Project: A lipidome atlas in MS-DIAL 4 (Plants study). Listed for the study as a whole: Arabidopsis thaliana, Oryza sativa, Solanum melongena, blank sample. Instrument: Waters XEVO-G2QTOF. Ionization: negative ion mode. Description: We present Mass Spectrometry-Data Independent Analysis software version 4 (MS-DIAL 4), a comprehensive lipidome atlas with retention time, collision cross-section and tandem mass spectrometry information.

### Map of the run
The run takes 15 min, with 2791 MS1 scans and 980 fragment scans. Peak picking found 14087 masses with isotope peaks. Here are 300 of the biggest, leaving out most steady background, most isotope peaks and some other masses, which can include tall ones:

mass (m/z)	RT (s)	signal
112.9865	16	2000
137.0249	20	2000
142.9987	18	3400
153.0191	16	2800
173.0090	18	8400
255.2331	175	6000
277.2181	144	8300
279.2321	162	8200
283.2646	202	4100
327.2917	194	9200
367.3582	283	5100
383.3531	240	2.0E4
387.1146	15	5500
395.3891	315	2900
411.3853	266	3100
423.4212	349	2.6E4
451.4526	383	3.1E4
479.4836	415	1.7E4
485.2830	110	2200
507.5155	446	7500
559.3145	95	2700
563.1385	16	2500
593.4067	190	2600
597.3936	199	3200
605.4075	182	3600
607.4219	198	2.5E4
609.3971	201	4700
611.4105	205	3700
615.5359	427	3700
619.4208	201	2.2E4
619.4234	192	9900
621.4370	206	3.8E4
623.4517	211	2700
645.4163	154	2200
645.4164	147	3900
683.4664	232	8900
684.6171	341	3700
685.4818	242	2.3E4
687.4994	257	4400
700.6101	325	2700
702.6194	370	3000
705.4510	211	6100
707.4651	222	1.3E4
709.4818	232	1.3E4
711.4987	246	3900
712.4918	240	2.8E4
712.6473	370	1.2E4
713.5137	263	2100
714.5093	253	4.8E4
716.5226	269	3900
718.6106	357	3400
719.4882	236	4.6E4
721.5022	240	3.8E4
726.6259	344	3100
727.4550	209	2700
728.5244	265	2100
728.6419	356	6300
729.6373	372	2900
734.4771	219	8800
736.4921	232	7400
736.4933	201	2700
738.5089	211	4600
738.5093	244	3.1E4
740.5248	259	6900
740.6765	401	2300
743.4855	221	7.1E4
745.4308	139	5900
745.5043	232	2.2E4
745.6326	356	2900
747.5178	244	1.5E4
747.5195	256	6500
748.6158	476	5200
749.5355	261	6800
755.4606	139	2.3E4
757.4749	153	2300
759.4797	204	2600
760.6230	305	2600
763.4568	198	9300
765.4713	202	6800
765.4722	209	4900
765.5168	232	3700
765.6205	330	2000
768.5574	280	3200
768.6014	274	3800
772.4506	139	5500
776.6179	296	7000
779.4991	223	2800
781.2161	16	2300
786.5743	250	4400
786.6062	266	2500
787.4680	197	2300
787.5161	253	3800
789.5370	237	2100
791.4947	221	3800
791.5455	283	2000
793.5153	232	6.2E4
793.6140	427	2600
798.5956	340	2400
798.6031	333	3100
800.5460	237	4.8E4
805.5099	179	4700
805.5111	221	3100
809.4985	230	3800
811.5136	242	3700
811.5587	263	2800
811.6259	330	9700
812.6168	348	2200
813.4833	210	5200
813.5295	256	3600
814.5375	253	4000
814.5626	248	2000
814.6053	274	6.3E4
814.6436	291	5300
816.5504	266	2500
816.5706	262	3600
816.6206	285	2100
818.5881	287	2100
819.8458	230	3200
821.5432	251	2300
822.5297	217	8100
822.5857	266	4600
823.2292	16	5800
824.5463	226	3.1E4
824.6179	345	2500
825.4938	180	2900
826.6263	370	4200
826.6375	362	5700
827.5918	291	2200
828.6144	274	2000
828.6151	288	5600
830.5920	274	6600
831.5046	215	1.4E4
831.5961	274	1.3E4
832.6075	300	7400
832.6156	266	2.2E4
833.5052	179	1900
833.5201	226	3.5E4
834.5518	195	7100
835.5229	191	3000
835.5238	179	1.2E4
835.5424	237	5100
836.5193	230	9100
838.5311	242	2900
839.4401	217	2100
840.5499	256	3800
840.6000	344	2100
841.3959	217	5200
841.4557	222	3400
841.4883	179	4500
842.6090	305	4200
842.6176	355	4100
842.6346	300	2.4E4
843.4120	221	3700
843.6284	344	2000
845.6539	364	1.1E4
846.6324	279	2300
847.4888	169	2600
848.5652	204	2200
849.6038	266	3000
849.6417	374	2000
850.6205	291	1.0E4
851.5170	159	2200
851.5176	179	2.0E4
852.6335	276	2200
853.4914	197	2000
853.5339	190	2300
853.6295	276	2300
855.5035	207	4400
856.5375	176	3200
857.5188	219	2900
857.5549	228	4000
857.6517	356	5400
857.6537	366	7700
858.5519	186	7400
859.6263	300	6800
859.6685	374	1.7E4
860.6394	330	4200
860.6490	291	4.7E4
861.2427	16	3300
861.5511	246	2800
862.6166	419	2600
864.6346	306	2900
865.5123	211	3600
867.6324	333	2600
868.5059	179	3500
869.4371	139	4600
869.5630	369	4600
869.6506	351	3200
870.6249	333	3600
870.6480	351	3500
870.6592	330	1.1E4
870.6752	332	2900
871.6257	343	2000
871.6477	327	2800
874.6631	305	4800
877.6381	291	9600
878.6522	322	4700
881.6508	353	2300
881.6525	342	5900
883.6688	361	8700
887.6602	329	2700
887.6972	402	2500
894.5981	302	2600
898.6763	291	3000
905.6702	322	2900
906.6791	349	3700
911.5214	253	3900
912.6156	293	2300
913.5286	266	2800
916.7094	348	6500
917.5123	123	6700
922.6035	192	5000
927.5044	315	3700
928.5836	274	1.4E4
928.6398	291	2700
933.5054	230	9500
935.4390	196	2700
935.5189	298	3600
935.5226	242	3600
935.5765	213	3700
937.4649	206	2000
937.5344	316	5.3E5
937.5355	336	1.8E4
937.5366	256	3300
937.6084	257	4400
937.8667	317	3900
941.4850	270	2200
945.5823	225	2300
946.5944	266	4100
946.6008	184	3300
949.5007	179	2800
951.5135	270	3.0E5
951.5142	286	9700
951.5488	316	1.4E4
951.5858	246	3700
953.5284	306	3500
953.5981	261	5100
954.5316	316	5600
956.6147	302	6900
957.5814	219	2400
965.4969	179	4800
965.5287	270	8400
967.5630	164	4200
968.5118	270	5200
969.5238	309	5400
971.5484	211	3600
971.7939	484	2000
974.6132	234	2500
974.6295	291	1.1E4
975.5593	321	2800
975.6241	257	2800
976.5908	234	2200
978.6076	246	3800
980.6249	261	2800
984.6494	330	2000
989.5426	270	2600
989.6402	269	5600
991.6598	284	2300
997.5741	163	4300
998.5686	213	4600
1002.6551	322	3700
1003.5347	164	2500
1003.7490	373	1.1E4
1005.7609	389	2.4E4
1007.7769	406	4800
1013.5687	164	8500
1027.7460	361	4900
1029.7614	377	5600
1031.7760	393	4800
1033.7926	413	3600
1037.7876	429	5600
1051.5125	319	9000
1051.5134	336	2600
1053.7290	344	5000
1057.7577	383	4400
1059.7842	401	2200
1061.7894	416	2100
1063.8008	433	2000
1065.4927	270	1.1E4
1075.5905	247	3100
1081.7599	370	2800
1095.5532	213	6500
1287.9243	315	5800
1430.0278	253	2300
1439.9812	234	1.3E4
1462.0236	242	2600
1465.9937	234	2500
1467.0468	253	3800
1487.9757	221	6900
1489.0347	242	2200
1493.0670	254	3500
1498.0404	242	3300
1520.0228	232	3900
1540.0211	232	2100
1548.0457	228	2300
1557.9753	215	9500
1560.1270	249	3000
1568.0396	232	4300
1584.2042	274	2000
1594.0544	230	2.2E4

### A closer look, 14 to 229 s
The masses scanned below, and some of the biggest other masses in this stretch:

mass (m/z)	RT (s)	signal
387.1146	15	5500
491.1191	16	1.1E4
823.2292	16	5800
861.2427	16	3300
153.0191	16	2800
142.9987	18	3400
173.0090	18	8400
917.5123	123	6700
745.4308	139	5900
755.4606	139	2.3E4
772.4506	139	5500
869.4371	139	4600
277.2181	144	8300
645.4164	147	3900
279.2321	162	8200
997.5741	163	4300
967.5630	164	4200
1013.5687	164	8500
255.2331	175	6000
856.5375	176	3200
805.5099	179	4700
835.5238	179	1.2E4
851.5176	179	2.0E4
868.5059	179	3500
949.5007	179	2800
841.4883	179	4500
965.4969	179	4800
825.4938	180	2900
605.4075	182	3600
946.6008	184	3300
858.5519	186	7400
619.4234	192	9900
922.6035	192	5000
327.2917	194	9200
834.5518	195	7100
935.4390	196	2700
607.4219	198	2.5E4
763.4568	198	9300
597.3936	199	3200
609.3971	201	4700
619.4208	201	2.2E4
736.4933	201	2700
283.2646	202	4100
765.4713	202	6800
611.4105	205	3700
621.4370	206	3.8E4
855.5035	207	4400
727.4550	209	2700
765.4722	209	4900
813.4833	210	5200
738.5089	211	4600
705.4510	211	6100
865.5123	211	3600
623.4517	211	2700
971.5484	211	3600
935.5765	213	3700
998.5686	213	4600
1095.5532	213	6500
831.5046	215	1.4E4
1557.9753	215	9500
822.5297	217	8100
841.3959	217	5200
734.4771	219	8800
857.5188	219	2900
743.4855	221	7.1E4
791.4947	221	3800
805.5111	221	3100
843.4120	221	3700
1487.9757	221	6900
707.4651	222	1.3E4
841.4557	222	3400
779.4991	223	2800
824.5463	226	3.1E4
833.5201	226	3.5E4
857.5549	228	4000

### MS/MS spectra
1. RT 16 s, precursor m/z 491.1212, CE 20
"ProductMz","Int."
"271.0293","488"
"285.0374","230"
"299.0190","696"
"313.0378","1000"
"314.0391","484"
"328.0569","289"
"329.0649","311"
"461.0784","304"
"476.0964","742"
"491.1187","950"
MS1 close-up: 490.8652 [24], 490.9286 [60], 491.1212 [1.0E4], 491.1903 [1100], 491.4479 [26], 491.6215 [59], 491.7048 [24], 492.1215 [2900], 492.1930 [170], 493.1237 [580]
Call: Ion formula C23H23O12-; adduct and structure open.

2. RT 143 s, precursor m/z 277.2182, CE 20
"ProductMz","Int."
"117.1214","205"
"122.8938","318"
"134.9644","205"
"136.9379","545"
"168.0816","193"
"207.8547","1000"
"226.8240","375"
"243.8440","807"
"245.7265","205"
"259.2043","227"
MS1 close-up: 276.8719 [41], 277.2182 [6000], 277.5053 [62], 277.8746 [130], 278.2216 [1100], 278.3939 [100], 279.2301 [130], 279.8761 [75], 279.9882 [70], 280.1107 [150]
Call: C18H29O2-; most likely C18H30O2 as [M-H]-. No structure assigned. Much of the strong signal is not assigned to this ion.

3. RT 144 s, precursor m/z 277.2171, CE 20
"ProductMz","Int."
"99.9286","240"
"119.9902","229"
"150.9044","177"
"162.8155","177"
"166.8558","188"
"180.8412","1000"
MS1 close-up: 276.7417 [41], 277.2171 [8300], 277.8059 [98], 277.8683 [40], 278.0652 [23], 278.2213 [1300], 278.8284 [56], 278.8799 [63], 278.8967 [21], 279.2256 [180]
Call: Best ion formula, uncertain: C18H29O2-. Much of the strong signal is not assigned to this ion.

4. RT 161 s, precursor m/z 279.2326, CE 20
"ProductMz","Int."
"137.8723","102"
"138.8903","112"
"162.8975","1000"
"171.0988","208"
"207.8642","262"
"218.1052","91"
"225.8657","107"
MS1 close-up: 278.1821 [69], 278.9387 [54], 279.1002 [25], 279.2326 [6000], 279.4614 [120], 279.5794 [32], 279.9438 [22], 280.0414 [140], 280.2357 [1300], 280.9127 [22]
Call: Best ion formula, uncertain: C18H31O2-. Much of the strong signal is not assigned to this ion.

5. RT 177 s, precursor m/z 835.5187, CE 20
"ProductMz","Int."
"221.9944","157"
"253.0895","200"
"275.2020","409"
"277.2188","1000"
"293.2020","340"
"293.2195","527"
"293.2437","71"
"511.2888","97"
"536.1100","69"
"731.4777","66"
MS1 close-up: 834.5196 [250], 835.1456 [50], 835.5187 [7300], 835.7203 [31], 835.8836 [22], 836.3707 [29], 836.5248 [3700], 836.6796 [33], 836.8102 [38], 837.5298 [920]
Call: Best ion formula, uncertain: C46H75O13-. This scan alone may not settle the call.

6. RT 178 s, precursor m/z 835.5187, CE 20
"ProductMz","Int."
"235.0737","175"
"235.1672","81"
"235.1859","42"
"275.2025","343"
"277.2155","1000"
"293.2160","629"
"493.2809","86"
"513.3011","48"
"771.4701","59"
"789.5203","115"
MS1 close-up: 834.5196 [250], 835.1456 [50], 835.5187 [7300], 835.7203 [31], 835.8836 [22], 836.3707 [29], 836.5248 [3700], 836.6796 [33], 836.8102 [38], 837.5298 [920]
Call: Best ion formula, uncertain: C46H75O13-. This scan alone may not settle the call. Estimated probability 0.83.
Annotated peaks:
  771.4701 C44H67O11-
  493.2809 C27H41O8-
  277.2155 C18H29O2-
  275.2025 C18H27O2-

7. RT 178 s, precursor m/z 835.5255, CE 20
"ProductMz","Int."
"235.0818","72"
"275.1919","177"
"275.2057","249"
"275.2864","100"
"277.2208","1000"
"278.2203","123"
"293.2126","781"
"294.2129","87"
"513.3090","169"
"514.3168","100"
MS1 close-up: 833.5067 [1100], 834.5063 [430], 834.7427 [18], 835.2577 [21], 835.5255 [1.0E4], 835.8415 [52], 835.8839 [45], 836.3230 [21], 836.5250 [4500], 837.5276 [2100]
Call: Best ion formula, uncertain: C46H75O13-. This scan alone may not settle the call. Much of the strong signal is not assigned to this ion.

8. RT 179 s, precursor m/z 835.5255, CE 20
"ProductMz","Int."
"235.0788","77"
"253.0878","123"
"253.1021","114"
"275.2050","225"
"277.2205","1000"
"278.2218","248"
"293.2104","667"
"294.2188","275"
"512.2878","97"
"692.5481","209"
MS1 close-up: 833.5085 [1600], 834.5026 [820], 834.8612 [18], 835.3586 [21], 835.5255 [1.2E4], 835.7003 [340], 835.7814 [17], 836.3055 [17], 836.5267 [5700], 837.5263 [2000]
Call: Best ion formula, uncertain: C46H75O13-. This scan alone may not settle the call. Much of the strong signal is not assigned to this ion.

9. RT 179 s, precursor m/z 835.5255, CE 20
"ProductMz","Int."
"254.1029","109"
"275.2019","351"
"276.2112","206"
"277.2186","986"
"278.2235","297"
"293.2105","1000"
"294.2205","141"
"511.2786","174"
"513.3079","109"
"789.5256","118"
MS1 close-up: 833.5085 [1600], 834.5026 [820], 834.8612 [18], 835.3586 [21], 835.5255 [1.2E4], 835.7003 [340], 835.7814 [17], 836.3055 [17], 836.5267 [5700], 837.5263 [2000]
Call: Best ion formula, uncertain: C46H75O13-. This scan alone may not settle the call.

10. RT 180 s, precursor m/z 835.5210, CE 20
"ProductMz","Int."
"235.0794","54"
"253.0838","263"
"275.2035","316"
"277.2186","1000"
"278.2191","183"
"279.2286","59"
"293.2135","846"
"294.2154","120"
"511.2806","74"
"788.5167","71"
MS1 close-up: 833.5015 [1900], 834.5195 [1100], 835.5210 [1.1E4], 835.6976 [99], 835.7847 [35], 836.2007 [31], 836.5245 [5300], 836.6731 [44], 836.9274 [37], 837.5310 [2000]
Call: Best ion formula, uncertain: C46H75O13-. This scan alone may not settle the call.

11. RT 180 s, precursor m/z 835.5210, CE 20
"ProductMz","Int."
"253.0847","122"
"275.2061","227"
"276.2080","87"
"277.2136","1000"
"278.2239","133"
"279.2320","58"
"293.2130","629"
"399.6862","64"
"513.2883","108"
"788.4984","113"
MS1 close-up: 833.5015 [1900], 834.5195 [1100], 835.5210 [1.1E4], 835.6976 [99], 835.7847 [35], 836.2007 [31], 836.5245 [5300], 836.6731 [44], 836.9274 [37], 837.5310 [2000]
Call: Best ion formula, uncertain: C46H75O13-. This scan alone may not settle the call. Much of the strong signal is not assigned to this ion.

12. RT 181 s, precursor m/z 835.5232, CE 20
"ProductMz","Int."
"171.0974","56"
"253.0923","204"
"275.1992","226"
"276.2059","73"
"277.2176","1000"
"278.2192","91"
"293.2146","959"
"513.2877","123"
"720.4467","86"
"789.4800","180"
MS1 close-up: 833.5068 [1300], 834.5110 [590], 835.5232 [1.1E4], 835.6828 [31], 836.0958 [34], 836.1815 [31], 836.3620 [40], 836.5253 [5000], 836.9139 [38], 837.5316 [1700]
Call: Best ion formula, uncertain: C46H75O13-. This scan alone may not settle the call. Estimated probability 0.83.
Annotated peaks:
  789.4800 C44H69O12- loss of C2H6O
  513.2877 C30H41O7-
  277.2176 C18H29O2-
  253.0923 C9H17O8-

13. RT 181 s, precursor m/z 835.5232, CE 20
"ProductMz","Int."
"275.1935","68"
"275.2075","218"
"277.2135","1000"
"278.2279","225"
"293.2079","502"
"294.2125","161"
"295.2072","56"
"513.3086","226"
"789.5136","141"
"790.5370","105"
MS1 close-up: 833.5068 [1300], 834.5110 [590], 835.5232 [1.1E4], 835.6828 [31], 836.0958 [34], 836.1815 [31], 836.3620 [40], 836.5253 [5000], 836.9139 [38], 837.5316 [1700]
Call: Best ion formula, uncertain: C46H75O13-. This scan alone may not settle the call. Much of the strong signal is not assigned to this ion.

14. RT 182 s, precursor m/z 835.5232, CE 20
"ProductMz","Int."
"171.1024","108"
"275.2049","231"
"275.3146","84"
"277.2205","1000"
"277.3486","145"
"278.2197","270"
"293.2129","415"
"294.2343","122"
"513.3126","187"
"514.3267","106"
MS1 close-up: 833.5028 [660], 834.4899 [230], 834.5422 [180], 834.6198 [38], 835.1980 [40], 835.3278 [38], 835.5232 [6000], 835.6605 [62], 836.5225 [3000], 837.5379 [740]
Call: Best ion formula, uncertain: C46H75O13-. This scan alone may not settle the call. Much of the strong signal is not assigned to this ion.

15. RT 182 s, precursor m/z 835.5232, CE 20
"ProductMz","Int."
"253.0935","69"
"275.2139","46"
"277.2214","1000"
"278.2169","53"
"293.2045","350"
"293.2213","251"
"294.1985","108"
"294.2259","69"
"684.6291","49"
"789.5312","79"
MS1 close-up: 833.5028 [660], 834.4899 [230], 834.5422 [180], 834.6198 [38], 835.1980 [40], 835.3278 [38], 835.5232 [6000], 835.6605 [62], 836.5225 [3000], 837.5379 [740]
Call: Best ion formula, uncertain: C46H75O13-. This scan alone may not settle the call. Much of the strong signal is not assigned to this ion.

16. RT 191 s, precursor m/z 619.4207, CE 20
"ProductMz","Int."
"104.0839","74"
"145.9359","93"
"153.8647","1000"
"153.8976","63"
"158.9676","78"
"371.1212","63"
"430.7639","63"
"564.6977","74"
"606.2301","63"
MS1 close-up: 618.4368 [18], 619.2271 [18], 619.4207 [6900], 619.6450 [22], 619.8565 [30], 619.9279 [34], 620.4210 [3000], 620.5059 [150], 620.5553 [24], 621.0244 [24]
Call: Best ion formula, uncertain: C36H59O8-. Much of the strong signal is not assigned to this ion.

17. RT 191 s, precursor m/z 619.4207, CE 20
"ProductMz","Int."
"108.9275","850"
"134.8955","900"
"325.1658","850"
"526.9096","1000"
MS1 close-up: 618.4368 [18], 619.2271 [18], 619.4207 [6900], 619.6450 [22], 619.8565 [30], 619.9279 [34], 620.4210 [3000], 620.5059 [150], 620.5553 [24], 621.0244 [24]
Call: Best ion formula, uncertain: C36H59O8-. Much of the strong signal is not assigned to this ion.

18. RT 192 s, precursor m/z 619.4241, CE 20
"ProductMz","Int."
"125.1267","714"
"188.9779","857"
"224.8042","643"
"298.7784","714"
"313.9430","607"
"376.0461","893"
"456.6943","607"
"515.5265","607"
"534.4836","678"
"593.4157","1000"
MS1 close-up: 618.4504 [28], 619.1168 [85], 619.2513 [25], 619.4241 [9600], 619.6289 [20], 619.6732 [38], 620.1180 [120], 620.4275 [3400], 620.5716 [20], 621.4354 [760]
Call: Best ion formula, uncertain: C36H59O8-. This scan alone may not settle the call. Much of the strong signal is not assigned to this ion.

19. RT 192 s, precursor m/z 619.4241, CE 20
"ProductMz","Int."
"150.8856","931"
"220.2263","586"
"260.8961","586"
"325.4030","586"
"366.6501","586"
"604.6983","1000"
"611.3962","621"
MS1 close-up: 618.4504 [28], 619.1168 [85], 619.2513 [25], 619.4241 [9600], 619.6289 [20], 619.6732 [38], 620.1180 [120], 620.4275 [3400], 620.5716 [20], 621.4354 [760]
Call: Best ion formula, uncertain: C36H59O8-. This scan alone may not settle the call. Much of the strong signal is not assigned to this ion.

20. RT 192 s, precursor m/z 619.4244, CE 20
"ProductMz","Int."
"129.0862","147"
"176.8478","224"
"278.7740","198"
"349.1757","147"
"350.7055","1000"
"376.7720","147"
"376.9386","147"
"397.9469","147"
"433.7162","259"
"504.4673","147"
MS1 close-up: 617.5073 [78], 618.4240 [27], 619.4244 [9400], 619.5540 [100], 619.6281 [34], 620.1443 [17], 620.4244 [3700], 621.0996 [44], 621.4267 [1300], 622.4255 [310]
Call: Best ion formula, uncertain: C36H59O8-. This scan alone may not settle the call. Much of the strong signal is not assigned to this ion.

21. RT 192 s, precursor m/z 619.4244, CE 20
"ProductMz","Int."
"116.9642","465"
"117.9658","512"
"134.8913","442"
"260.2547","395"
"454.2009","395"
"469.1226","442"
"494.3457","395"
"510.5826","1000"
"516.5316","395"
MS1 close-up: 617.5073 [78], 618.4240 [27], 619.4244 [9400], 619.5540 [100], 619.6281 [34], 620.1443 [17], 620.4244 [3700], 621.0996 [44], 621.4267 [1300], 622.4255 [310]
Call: Best ion formula, uncertain: C36H59O8-. This scan alone may not settle the call. Much of the strong signal is not assigned to this ion.

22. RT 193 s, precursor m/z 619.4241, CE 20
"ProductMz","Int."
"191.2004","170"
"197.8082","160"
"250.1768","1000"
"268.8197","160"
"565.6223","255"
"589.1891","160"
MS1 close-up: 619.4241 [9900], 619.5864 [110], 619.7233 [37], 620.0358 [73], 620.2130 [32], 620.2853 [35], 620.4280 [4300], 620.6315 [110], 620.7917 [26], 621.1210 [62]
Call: Best ion formula, uncertain: C36H59O8-. This scan alone may not settle the call.

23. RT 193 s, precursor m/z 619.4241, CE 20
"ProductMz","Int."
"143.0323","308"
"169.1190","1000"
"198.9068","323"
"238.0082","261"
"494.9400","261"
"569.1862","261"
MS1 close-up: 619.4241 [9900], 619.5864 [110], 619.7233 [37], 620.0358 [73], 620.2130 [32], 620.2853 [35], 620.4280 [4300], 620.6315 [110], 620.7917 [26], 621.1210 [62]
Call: Best ion formula, uncertain: C36H59O8-. This scan alone may not settle the call. Much of the strong signal is not assigned to this ion.

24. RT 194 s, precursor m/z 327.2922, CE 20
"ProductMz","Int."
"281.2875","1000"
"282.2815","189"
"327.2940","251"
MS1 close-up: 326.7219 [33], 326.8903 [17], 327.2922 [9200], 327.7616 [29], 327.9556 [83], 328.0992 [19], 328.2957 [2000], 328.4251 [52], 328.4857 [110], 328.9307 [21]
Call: Ion formula C20H39O3-; adduct and structure open. This scan alone may not settle the call.

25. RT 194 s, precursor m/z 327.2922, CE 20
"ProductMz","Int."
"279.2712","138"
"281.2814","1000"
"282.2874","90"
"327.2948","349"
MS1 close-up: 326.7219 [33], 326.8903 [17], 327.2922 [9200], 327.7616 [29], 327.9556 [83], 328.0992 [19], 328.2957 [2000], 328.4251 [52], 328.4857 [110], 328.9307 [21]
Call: Ion formula C20H39O3-; adduct and structure open. This scan alone may not settle the call. Much of the strong signal is not assigned to this ion.

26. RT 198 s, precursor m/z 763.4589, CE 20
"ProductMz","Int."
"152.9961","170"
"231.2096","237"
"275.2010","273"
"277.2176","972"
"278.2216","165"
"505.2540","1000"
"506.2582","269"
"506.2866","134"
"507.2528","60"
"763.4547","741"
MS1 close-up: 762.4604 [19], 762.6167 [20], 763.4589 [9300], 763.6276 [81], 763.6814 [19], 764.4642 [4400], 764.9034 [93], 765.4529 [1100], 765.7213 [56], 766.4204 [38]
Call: Fragments are those of a phosphatidylglycerol (or its isomer BMP). Mass fits PG 18:3_18:4, C42H69O10P, as [M-H]-.
Annotated peaks:
  763.4547 C42H68O10P- precursor
  507.2528 C27H40O7P-
  505.2540 C24H42O9P-
  277.2176 C18H29O2-
  275.2010 C18H27O2-
  152.9961 C3H6O5P-

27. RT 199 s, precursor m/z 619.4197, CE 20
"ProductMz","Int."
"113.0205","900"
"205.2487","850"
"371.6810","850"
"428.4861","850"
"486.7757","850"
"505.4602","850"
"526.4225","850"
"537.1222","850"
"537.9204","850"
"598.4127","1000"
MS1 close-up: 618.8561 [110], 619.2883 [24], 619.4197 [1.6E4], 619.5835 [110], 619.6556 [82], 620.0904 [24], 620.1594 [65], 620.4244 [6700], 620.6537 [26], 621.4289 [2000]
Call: Best ion formula, uncertain: C36H59O8-. This scan alone may not settle the call. Much of the strong signal is not assigned to this ion.

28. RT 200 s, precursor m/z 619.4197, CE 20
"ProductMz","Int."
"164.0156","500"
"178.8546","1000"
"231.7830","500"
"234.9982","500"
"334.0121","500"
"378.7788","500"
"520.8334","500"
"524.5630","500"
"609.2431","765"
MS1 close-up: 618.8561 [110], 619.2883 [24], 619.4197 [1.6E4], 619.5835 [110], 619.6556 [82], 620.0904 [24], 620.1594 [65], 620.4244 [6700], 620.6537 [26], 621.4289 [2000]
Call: Best ion formula, uncertain: C36H59O8-. This scan alone may not settle the call. Much of the strong signal is not assigned to this ion.

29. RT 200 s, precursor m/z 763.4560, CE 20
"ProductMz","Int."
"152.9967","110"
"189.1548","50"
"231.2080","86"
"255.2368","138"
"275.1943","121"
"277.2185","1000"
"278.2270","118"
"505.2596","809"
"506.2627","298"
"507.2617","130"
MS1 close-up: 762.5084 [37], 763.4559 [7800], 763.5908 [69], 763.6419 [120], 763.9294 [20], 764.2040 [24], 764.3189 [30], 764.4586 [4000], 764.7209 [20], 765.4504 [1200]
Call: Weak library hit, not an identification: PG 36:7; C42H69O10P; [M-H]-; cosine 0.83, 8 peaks. No formula scored well.

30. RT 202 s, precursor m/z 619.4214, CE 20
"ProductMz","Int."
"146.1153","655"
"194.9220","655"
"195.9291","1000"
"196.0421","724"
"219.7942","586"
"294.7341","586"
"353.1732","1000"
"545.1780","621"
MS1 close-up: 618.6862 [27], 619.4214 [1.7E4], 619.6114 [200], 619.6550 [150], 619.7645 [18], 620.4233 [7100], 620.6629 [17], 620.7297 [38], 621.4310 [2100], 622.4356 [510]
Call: Best ion formula, uncertain: C36H59O8-. This scan alone may not settle the call. Much of the strong signal is not assigned to this ion.

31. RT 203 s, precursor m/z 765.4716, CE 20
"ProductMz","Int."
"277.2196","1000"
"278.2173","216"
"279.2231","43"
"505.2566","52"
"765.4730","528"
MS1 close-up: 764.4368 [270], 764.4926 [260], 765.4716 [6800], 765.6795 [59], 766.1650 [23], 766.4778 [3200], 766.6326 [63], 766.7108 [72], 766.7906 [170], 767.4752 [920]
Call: C42H71O10P, seen as [M-H]-: PG 36:6. Only the total of carbons and double bonds is known. Compound class: phosphatidylglycerol (or its isomer BMP).
Annotated peaks:
  765.4730 C42H70O10P- precursor
  505.2566 C24H42O9P-

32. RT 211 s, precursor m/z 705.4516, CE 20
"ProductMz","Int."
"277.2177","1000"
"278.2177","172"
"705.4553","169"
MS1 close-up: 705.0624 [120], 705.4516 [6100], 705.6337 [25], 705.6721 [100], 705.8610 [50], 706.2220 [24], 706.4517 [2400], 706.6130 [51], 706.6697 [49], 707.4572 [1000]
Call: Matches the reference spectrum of *OCC(COP(=O)(O)OC)O* with * = 2 chains, 36:6 in total: C40H67O8P, ion [M-H]-.
Annotated peaks:
  705.4553 C40H66O8P- precursor
  277.2177 C18H29O2-

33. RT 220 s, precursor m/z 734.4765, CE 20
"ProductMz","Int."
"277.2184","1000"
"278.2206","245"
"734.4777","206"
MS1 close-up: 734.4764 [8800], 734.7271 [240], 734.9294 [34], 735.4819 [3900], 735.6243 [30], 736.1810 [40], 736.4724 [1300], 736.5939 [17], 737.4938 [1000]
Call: [M-H]- of PE 18:3_18:3, C41H70NO8P (rule-based lipid annotation).
Annotated peaks:
  734.4777 C41H69NO8P- precursor
  277.2184 C18H29O2-

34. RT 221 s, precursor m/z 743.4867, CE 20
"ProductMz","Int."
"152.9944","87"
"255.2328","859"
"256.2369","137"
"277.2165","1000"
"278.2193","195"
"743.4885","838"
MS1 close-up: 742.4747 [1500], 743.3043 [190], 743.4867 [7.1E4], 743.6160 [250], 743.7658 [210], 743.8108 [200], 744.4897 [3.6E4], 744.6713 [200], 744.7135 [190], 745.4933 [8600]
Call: PG 16:0_18:3, C40H73O10P, [M-H]-; phosphatidylglycerol (or its isomer BMP) by its class-specific fragments.
Annotated peaks:
  743.4885 C40H72O10P- precursor
  277.2165 C18H29O2-
  255.2328 C16H31O2-

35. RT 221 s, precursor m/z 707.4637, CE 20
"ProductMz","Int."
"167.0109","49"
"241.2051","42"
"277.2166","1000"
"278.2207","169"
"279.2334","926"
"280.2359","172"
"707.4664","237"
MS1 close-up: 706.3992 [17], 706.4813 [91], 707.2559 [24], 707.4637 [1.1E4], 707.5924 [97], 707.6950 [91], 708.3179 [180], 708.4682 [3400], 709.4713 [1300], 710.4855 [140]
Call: C40H68O8P-; most likely C40H69O8P as [M-H]-. No structure assigned. Estimated probability 1.00. Likely class: Glycerophospholipids.
Annotated peaks:
  707.4664 C40H68O8P- precursor
  279.2334 C18H31O2-
  277.2166 C18H29O2-
  167.0109 C4H8O5P-
Candidates for C40H69O8P [M-H]-, with the chance of each:
  CCCCCC=CCC=CCC=CCCCCC(=O)OCC(COP(=O)(O)OC)OC(=O)CCCCCCCC=CCC=CCCCCC (in silico): 16%
  none of these: 84%

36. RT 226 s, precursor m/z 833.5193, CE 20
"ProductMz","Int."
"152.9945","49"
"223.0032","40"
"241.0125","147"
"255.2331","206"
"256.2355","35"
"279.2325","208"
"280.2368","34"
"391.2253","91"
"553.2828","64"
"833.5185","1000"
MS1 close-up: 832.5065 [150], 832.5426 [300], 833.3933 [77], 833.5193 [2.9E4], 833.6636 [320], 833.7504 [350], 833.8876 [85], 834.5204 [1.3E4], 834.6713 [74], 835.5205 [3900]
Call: [M-H]- of PI 16:0_18:2, C43H79O13P (rule-based lipid annotation).
Annotated peaks:
  833.5185 C43H78O13P- precursor
  279.2325 C18H31O2-
  255.2331 C16H31O2-
  241.0125 C6H10O8P-

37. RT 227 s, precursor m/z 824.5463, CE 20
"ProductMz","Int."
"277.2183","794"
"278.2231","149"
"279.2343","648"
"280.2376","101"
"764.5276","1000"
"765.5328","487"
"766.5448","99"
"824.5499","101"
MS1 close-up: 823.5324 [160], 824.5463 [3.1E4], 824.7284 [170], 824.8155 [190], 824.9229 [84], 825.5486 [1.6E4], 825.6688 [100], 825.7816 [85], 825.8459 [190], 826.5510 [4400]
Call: phosphatidylcholine; PC 18:2_18:3; C44H78NO8P; [M+HCOO]-.
Annotated peaks:
  824.5499 C45H79NO10P- precursor
  277.2183 C18H29O2-

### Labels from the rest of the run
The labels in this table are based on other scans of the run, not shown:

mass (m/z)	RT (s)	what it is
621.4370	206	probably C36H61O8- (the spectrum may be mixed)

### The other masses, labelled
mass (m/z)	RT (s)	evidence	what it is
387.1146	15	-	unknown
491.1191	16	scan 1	probably C23H23O12-
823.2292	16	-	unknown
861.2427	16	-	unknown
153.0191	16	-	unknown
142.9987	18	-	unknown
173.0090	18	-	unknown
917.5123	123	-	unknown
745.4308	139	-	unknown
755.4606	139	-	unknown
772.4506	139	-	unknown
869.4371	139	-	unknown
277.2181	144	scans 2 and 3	probably C18H30O2 [M-H]- (the spectrum may be mixed)
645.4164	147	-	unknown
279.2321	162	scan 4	tentatively C18H31O2- (the spectrum may be mixed)
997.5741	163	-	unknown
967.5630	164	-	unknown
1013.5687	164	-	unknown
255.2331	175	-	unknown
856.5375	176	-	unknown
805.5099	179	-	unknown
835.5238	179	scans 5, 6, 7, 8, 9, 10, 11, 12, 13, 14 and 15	tentatively C46H75O13-
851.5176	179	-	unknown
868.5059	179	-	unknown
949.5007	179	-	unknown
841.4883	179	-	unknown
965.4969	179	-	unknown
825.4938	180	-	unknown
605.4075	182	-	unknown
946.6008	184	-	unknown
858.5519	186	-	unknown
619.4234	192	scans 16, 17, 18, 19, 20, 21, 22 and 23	tentatively C36H59O8- (the spectrum may be mixed)
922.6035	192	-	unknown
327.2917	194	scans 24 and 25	probably C20H39O3-
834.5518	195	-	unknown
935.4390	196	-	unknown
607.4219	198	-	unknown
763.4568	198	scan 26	PG 18:3_18:4 or its isomer BMP, C42H69O10P [M-H]-
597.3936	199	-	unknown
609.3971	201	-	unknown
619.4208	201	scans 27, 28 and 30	tentatively C36H59O8- (the spectrum may be mixed)
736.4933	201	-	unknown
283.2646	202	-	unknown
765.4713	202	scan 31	putatively PG 36:6 or its isomer BMP, C42H71O10P [M-H]-
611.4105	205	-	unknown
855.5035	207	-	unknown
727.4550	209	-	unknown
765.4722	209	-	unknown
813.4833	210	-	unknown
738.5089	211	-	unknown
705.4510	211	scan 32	probably C40H67O8P [M-H]-
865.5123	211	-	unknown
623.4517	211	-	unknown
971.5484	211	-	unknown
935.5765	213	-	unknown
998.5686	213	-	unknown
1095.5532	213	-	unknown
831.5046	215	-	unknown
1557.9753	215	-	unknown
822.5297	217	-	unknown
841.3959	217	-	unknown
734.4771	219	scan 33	PE 18:3_18:3, C41H70NO8P [M-H]-
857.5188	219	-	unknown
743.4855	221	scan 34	PG 16:0_18:3 or its isomer BMP, C40H73O10P [M-H]-
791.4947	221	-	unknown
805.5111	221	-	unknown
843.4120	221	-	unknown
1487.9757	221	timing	probably [2M-H]- of the molecule that gives 743.4855 (PG 16:0_18:3 or its isomer BMP)
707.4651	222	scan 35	probably C40H69O8P [M-H]-
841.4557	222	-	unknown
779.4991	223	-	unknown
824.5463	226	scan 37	PC 18:2_18:3, C44H78NO8P [M+HCOO]-
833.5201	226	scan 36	PI 16:0_18:2, C43H79O13P [M-H]-
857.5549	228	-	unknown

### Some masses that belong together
- At 221 s, 2 masses probably come from one molecule, PG 16:0_18:3 or its isomer BMP (C40H73O10P): 743.4855 [M-H]- and 1487.9757 [2M-H]-.